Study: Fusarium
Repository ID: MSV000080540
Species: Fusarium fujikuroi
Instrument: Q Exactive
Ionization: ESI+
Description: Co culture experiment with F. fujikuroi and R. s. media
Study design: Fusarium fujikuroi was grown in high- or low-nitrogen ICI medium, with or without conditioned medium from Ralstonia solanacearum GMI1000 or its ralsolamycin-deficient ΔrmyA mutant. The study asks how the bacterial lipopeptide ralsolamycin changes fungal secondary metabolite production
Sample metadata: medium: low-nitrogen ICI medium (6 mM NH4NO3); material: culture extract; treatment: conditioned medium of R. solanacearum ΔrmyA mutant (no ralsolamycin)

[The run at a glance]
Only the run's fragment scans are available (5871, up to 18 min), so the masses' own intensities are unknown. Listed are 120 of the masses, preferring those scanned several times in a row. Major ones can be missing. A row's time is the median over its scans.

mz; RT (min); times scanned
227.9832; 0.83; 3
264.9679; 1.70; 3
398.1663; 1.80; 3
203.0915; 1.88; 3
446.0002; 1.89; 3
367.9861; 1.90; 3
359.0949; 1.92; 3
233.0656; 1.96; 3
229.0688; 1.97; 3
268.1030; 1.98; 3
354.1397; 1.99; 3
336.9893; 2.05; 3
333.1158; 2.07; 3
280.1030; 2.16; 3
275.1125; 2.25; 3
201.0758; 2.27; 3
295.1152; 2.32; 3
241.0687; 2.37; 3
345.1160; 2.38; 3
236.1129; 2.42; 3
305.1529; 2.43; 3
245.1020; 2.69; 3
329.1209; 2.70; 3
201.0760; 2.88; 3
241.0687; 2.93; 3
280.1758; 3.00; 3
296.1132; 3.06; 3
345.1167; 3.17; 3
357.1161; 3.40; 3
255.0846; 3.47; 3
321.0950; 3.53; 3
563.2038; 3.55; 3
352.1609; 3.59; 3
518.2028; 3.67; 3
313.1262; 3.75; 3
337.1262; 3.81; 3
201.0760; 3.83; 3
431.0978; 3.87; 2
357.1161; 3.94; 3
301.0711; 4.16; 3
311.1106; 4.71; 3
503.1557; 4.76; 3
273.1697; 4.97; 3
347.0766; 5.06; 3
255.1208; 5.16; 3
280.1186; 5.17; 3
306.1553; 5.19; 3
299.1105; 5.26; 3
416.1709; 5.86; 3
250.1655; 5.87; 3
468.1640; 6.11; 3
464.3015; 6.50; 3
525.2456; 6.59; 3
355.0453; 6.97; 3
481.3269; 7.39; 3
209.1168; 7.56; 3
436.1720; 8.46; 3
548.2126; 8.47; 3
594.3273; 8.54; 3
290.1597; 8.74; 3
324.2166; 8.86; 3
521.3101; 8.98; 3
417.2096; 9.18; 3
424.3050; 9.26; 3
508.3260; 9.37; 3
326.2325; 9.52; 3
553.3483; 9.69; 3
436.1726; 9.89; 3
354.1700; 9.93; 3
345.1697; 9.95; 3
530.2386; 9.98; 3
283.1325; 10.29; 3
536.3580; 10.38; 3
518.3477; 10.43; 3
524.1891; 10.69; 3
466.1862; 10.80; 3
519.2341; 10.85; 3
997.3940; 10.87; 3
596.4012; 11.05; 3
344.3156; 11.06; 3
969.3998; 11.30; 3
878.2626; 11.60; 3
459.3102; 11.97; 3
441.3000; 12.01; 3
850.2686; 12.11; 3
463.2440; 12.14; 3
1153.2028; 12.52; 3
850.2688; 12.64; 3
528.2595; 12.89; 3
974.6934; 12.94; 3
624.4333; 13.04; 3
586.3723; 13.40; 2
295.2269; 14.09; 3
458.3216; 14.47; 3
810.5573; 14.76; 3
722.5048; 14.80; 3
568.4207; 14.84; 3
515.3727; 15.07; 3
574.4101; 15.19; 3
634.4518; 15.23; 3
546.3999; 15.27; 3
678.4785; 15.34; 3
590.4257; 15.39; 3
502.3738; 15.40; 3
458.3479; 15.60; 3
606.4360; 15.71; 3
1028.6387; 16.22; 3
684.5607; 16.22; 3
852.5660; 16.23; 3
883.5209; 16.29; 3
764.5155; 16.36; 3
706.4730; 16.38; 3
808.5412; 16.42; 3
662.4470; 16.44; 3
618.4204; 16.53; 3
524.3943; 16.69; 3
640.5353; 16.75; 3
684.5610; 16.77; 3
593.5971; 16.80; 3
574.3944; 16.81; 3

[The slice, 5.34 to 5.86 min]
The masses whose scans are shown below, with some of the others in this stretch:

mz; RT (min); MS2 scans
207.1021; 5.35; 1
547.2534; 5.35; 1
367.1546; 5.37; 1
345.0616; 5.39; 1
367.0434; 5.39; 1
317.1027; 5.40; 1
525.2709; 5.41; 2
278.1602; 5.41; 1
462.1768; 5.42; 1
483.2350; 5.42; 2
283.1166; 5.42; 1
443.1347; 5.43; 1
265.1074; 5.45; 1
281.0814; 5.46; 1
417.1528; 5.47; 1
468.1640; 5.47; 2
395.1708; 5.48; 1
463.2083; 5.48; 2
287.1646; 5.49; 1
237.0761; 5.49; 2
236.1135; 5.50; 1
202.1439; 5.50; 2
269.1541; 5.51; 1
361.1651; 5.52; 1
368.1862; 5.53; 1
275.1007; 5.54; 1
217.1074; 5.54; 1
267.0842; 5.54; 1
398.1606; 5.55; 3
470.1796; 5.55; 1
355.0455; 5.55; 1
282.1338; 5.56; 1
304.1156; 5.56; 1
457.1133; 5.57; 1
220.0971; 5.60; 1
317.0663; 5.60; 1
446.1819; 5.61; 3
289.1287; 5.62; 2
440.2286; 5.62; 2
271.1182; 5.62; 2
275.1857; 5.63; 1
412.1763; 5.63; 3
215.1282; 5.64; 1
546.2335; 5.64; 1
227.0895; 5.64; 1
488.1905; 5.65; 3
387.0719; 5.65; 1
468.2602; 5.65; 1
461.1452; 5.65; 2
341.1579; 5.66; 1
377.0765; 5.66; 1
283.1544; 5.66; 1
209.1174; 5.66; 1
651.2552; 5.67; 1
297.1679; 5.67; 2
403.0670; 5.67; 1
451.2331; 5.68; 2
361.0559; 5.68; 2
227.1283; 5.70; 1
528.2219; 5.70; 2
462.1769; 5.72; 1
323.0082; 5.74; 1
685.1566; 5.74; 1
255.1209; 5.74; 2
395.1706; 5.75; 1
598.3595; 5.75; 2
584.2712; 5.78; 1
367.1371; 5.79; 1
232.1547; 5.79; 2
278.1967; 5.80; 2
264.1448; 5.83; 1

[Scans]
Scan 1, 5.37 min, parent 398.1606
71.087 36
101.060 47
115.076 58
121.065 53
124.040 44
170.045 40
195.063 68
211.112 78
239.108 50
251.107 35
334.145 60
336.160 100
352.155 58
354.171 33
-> Ion formula probably C22H24NO6+.
Peaks: 354.171: C21H24NO4+; 352.155: C21H22NO4+; 336.160: C21H22NO3+; 334.145: C21H20NO3+; 251.107: C17H15O2+; 239.108: C16H15O2+; 211.112: C15H15O+; 170.045: C7H8NO4+; 124.040: C6H6NO2+; 121.065: C8H9O+; 115.076: C6H11O2+; 101.060: C5H9O2+; 71.087: C5H11+

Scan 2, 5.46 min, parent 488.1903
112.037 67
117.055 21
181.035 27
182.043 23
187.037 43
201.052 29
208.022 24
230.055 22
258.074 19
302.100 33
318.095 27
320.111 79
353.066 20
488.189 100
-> Ion formula probably C23H31NNaO9+.
Peaks: 488.189: C23H31NNaO9+ (precursor); 320.111: C14H19NNaO6+; 318.095: C14H17NNaO6+; 302.100: C14H17NNaO5+; 258.074: C12H13NNaO4+; 230.055: C11H11NaO4+•; 208.022: C7H7NNaO5+; 201.052: C10H10NaO3+; 187.037: C9H8NaO3+; 182.043: C6H9NNaO4+; 181.035: C5H9O7+; 117.055: C5H9O3+; 112.037: C3H7NNaO2+

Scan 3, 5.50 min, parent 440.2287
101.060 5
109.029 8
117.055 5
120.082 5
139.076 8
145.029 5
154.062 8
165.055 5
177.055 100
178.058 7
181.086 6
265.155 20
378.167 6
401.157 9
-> Fragments with one fitting formula: 120.082 C8H10N+, 117.055 C5H9O3+, 109.029 C6H5O2+.

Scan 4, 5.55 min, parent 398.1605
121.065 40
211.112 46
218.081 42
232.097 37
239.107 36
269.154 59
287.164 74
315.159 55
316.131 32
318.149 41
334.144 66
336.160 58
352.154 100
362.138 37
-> Ion formula probably C22H24NO6+.
Peaks: 352.154: C21H22NO4+; 336.160: C21H22NO3+; 334.144: C21H20NO3+; 318.149: C21H20NO2+; 316.131: C18H20O5+•; 315.159: C19H23O4+; 269.154: C18H21O2+; 239.107: C16H15O2+; 232.097: C13H14NO3+; 218.081: C12H12NO3+; 211.112: C15H15O+; 121.065: C8H9O+

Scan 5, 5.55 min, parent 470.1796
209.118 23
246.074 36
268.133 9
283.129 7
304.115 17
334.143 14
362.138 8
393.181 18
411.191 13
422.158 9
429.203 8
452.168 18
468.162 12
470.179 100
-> Tentative formulas, best first: C23H29NNaO8+, score 0.37.

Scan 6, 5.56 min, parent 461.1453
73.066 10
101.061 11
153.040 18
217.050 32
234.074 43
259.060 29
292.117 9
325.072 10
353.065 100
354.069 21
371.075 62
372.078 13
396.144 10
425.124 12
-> Fragments with one fitting formula: 101.061 C5H9O2+.

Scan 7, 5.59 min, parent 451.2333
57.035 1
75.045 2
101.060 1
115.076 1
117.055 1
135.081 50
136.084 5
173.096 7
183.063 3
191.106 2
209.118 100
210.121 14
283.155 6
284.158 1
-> Likely CC(C)(c1ccc(OCC(O)CO)cc1)c1ccc(OCC(O)COCC(O)CO)cc1 (C24H34O8, [M+H]+). Likely class: Benzene and substituted derivatives.
Peaks: 283.155: C15H23O5+; 209.118: C12H17O3+; 173.096: C12H13O+; 135.081: C9H11O+
Chance of each structure for C24H34O8 [M+H]+: CC(C)(c1ccc(OCC(O)CO)cc1)c1ccc(OCC(O)COCC(O)CO)cc1 0.79; other 0.21

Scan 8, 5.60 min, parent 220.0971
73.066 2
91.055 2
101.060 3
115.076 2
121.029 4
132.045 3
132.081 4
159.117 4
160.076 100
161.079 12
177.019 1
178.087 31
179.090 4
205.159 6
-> The ion is C12H14NO3+.
Peaks: 178.087: C10H12NO2+; 160.076: C10H10NO+; 132.081: C9H10N+

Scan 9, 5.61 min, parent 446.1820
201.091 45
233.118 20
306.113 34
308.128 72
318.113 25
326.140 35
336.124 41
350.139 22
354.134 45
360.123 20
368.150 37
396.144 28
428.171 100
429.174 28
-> Ion formula probably C23H28NO8+.
Peaks: 428.171: C23H26NO7+; 396.144: C22H22NO6+; 368.150: C21H22NO5+; 360.123: C19H20O7+•; 354.134: C20H20NO5+; 350.139: C21H20NO4+; 336.124: C20H18NO4+; 326.140: C19H20NO4+; 318.113: C20H16NO3+; 308.128: C19H18NO3+; 233.118: C14H17O3+; 201.091: C13H13O2+

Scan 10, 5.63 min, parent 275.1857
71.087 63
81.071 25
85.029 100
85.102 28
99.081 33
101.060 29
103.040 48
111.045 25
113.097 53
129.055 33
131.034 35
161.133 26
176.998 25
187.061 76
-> Ion formula probably C14H27O5+.
Peaks: 161.133: C12H17+; 131.034: C5H7O4+; 129.055: C6H9O3+; 113.097: C7H13O+; 111.045: C6H7O2+; 103.040: C4H7O3+; 101.060: C5H9O2+; 99.081: C6H11O+; 85.102: C6H13+; 85.029: C4H5O2+; 81.071: C6H9+; 71.087: C5H11+

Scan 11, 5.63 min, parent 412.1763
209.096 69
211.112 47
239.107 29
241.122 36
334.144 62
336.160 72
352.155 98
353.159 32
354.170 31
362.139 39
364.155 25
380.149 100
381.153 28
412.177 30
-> Reads as calcium adduct ion (CaC16H35NO6Cl+).

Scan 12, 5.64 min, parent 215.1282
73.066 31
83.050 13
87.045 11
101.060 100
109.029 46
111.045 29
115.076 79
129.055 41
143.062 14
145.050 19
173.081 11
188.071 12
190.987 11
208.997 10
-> Ion formula probably C11H19O4+. This spectrum alone may not be enough to confirm it.
Peaks: 173.081: C8H13O4+; 145.050: C6H9O4+; 129.055: C6H9O3+; 115.076: C6H11O2+; 111.045: C6H7O2+; 109.029: C6H5O2+; 101.060: C5H9O2+; 87.045: C4H7O2+; 83.050: C5H7O+; 73.066: C4H9O+
Chance of each structure for C11H18O4 [M+H]+: 3,3-dimethyl-1,5-dioxacycloundecane-6,11-dione, CC1(C)COC(=O)CCCCC(=O)OC1 0.13; 1,7-dioxacyclotridecane-8,13-dione, O=C1CCCCC(=O)OCCCCCO1 0.11; other 0.76

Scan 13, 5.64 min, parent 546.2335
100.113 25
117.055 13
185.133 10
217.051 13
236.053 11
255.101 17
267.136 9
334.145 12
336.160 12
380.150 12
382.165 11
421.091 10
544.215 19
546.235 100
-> Fragments with one fitting formula: 117.055 C5H9O3+, 100.113 C6H14N+.

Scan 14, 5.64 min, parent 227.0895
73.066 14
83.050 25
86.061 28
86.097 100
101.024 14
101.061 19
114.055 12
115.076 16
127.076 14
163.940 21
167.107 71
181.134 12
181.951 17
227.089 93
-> Fragments with one fitting formula: 127.076 C7H11O2+, 115.076 C6H11O2+, 101.061 C5H9O2+, 101.024 C4H5O3+, 86.061 C4H8NO+, 83.050 C5H7O+, 73.066 C4H9O+.

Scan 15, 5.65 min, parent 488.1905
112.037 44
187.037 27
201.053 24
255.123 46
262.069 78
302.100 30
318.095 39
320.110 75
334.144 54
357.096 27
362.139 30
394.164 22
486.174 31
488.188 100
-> Unassigned.

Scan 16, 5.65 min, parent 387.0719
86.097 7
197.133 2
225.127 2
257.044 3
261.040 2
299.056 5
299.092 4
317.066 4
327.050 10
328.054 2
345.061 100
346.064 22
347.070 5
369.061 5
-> Ion formula probably C19H15O9+.
Peaks: 369.061: C19H13O8+; 345.061: C17H13O8+; 327.050: C17H11O7+; 317.066: C16H13O7+; 299.056: C16H11O6+

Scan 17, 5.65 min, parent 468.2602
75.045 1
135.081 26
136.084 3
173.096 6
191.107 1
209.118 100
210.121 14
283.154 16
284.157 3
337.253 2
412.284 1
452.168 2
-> Comes out with scan 7, and the two masses fit one molecule, C24H34O8, as [M+H]+ there and [M+NH4]+ here. Likely CC(C)(c1ccc(OCC(O)CO)cc1)c1ccc(OCC(O)COCC(O)CO)cc1 (C24H34O8, [M+NH4]+). Likely class: Benzene and substituted derivatives.
Peaks: 283.154: C15H23O5+; 209.118: C12H17O3+; 173.096: C12H13O+; 135.081: C9H11O+
Chance of each structure for C24H34O8 [M+NH4]+: CC(C)(c1ccc(OCC(O)CO)cc1)c1ccc(OCC(O)COCC(O)CO)cc1 0.73; other 0.27

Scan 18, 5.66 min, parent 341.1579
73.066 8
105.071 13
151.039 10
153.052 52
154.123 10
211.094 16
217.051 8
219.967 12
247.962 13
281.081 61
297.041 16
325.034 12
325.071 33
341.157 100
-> Fragments with one fitting formula: 105.071 C8H9+.

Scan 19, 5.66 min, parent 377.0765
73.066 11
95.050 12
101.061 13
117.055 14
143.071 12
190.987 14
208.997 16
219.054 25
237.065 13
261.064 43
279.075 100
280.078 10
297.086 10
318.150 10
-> Fragments with one fitting formula: 143.071 C7H11O3+, 117.055 C5H9O3+, 101.061 C5H9O2+, 95.050 C6H7O+, 73.066 C4H9O+.

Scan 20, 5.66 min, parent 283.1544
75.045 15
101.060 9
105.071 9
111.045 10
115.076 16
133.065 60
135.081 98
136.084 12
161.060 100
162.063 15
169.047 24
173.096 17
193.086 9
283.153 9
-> Likely formula C15H22O5 ([M+H]+, ion C15H23O5+).
Peaks: 283.153: C15H23O5+ (precursor); 193.086: C11H13O3+; 173.096: C12H13O+; 135.081: C9H11O+; 133.065: C9H9O+; 115.076: C6H11O2+; 111.045: C6H7O2+; 105.071: C8H9+; 101.060: C5H9O2+; 75.045: C3H7O2+

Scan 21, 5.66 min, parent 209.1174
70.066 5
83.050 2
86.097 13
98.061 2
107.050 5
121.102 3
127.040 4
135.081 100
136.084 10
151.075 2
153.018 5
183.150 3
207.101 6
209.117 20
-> Fragments with one fitting formula: 135.081 C9H11O+, 107.050 C7H7O+, 86.097 C5H12N+.

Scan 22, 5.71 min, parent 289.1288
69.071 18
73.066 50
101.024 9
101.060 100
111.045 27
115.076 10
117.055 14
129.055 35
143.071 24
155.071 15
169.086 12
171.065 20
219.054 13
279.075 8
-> Neutral losses: C6H10O4 to 143.071. Tentative formulas, best first: C13H21O7+, score 0.53. The first would be C13H20O7 as [M+H]+. Under C13H21O7+: fragments: 171.065 C8H11O4+, 169.086 C9H13O3+, 155.071 C8H11O3+, 143.071 C7H11O3+, 129.055 C6H9O3+, 117.055 C5H9O3+, 115.076 C6H11O2+, 111.045 C6H7O2+, 101.060 C5H9O2+, 101.024 C4H5O3+, 73.066 C4H9O+, 69.071 C5H9+.

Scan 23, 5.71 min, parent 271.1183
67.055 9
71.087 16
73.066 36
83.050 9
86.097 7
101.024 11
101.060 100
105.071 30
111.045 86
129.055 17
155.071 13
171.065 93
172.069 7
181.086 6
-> Tentative formulas, best first: C13H19O6+, score 0.56. The first would be C13H18O6 as [M+H]+. Under C13H19O6+: peaks explained: 181.086 C10H13O3+, 171.065 C8H11O4+, 155.071 C8H11O3+, 129.055 C6H9O3+, 111.045 C6H7O2+, 105.071 C8H9+, 101.060 C5H9O2+, 101.024 C4H5O3+, 83.050 C5H7O+, 73.066 C4H9O+, 71.087 C5H11+, 67.055 C5H7+.

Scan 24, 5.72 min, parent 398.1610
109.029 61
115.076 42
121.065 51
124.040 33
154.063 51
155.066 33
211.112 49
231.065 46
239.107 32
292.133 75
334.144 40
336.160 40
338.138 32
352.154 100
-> Likely formula C22H23NO6 ([M+H]+, ion C22H24NO6+). This scan alone may not settle the call.
Peaks: 336.160: C21H22NO3+; 334.144: C21H20NO3+; 292.133: C19H18NO2+; 239.107: C16H15O2+; 231.065: C13H11O4+; 211.112: C15H15O+; 154.063: C8H10O3+•; 124.040: C6H6NO2+; 121.065: C8H9O+; 115.076: C6H11O2+; 109.029: C6H5O2+

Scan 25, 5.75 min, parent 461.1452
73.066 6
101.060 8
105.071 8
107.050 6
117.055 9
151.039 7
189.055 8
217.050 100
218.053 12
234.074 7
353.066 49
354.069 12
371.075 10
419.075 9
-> Fragments with one fitting formula: 117.055 C5H9O3+, 107.050 C7H7O+, 105.071 C8H9+, 101.060 C5H9O2+, 73.066 C4H9O+. Tentative formulas, best first: C24H21N4O6+, score 0.09.

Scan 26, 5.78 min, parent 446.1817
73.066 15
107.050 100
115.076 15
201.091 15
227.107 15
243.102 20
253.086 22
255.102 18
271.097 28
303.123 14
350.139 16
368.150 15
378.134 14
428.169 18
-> Likely metal adduct ion.

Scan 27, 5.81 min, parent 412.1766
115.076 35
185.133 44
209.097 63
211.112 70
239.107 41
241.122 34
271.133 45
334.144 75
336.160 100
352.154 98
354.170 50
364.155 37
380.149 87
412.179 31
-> Reads as calcium adduct ion (CaC16H35NO6Cl+).

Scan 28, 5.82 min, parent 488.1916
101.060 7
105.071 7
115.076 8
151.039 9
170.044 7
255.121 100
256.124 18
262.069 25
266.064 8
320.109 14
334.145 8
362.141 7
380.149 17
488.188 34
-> Fragments with one fitting formula: 115.076 C6H11O2+, 105.071 C8H9+, 101.060 C5H9O2+.

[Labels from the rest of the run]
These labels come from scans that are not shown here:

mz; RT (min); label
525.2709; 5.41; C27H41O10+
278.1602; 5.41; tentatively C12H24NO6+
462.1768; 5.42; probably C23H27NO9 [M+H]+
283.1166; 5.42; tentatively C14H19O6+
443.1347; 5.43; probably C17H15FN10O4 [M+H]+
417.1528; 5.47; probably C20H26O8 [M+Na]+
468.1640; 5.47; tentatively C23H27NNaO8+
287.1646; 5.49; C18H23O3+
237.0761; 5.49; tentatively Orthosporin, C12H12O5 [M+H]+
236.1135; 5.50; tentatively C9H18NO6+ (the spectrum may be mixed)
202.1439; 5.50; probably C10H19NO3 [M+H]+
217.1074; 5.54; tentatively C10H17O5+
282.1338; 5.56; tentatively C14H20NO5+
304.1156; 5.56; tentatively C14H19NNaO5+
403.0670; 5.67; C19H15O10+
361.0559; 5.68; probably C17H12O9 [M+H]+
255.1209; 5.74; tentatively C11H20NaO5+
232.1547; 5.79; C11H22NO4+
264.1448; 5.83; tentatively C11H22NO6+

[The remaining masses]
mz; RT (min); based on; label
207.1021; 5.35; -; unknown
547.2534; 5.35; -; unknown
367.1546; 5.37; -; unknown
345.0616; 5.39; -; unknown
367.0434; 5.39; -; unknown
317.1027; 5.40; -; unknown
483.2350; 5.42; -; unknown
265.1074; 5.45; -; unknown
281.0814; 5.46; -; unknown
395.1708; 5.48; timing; probably [M+H]+ of the molecule that gives 417.1528 (C20H26O8)
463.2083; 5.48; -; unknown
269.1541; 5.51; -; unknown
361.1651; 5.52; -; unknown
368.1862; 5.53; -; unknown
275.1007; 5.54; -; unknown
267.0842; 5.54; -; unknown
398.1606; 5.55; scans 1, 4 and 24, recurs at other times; probably C22H23NO6 [M+H]+ (perhaps background, or a peak's tail)
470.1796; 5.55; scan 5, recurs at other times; unknown (perhaps background, or a peak's tail)
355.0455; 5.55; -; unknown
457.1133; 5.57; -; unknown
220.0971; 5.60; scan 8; C12H14NO3+
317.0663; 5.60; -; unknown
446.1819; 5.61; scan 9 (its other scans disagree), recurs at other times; tentatively C23H28NO8+ (perhaps background, or a peak's tail)
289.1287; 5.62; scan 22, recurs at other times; unknown (perhaps background, or a peak's tail)
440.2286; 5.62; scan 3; unknown
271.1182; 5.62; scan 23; unknown
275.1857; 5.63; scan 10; tentatively C14H27O5+
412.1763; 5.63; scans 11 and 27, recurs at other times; probably a calcium adduct ion (perhaps background, or a peak's tail)
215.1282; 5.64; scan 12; tentatively C11H19O4+
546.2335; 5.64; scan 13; unknown
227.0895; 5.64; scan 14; unknown
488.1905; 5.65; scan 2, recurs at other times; tentatively C23H31NNaO9+ (perhaps background, or a peak's tail)
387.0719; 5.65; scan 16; tentatively C19H15O9+
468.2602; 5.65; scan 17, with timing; probably [M+NH4]+ of the molecule that gives 451.2331 (C24H34O8), usually a lab contaminant
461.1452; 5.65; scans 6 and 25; unknown
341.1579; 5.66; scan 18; unknown
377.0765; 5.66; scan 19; unknown
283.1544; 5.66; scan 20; probably C15H22O5 [M+H]+
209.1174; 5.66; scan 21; unknown
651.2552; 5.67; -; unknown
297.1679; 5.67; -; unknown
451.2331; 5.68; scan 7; likely CC(C)(c1ccc(OCC(O)CO)cc1)c1ccc(OCC(O)COCC(O)CO)cc1, C24H34O8 [M+H]+, usually a lab contaminant
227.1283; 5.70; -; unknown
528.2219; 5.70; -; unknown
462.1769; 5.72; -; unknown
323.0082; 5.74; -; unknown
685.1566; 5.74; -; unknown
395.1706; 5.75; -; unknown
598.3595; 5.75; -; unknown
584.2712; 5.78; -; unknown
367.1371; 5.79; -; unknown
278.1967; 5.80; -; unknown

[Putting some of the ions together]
- At 5.47 min, 2 masses probably come from one molecule, C20H26O8: 417.1528 [M+Na]+ and 395.1708 [M+H]+.
- At 5.68 min, 2 masses probably come from one molecule, likely CC(C)(c1ccc(OCC(O)CO)cc1)c1ccc(OCC(O)COCC(O)CO)cc1 (C24H34O8), usually a lab contaminant: 451.2331 [M+H]+ and 468.2602 [M+NH4]+.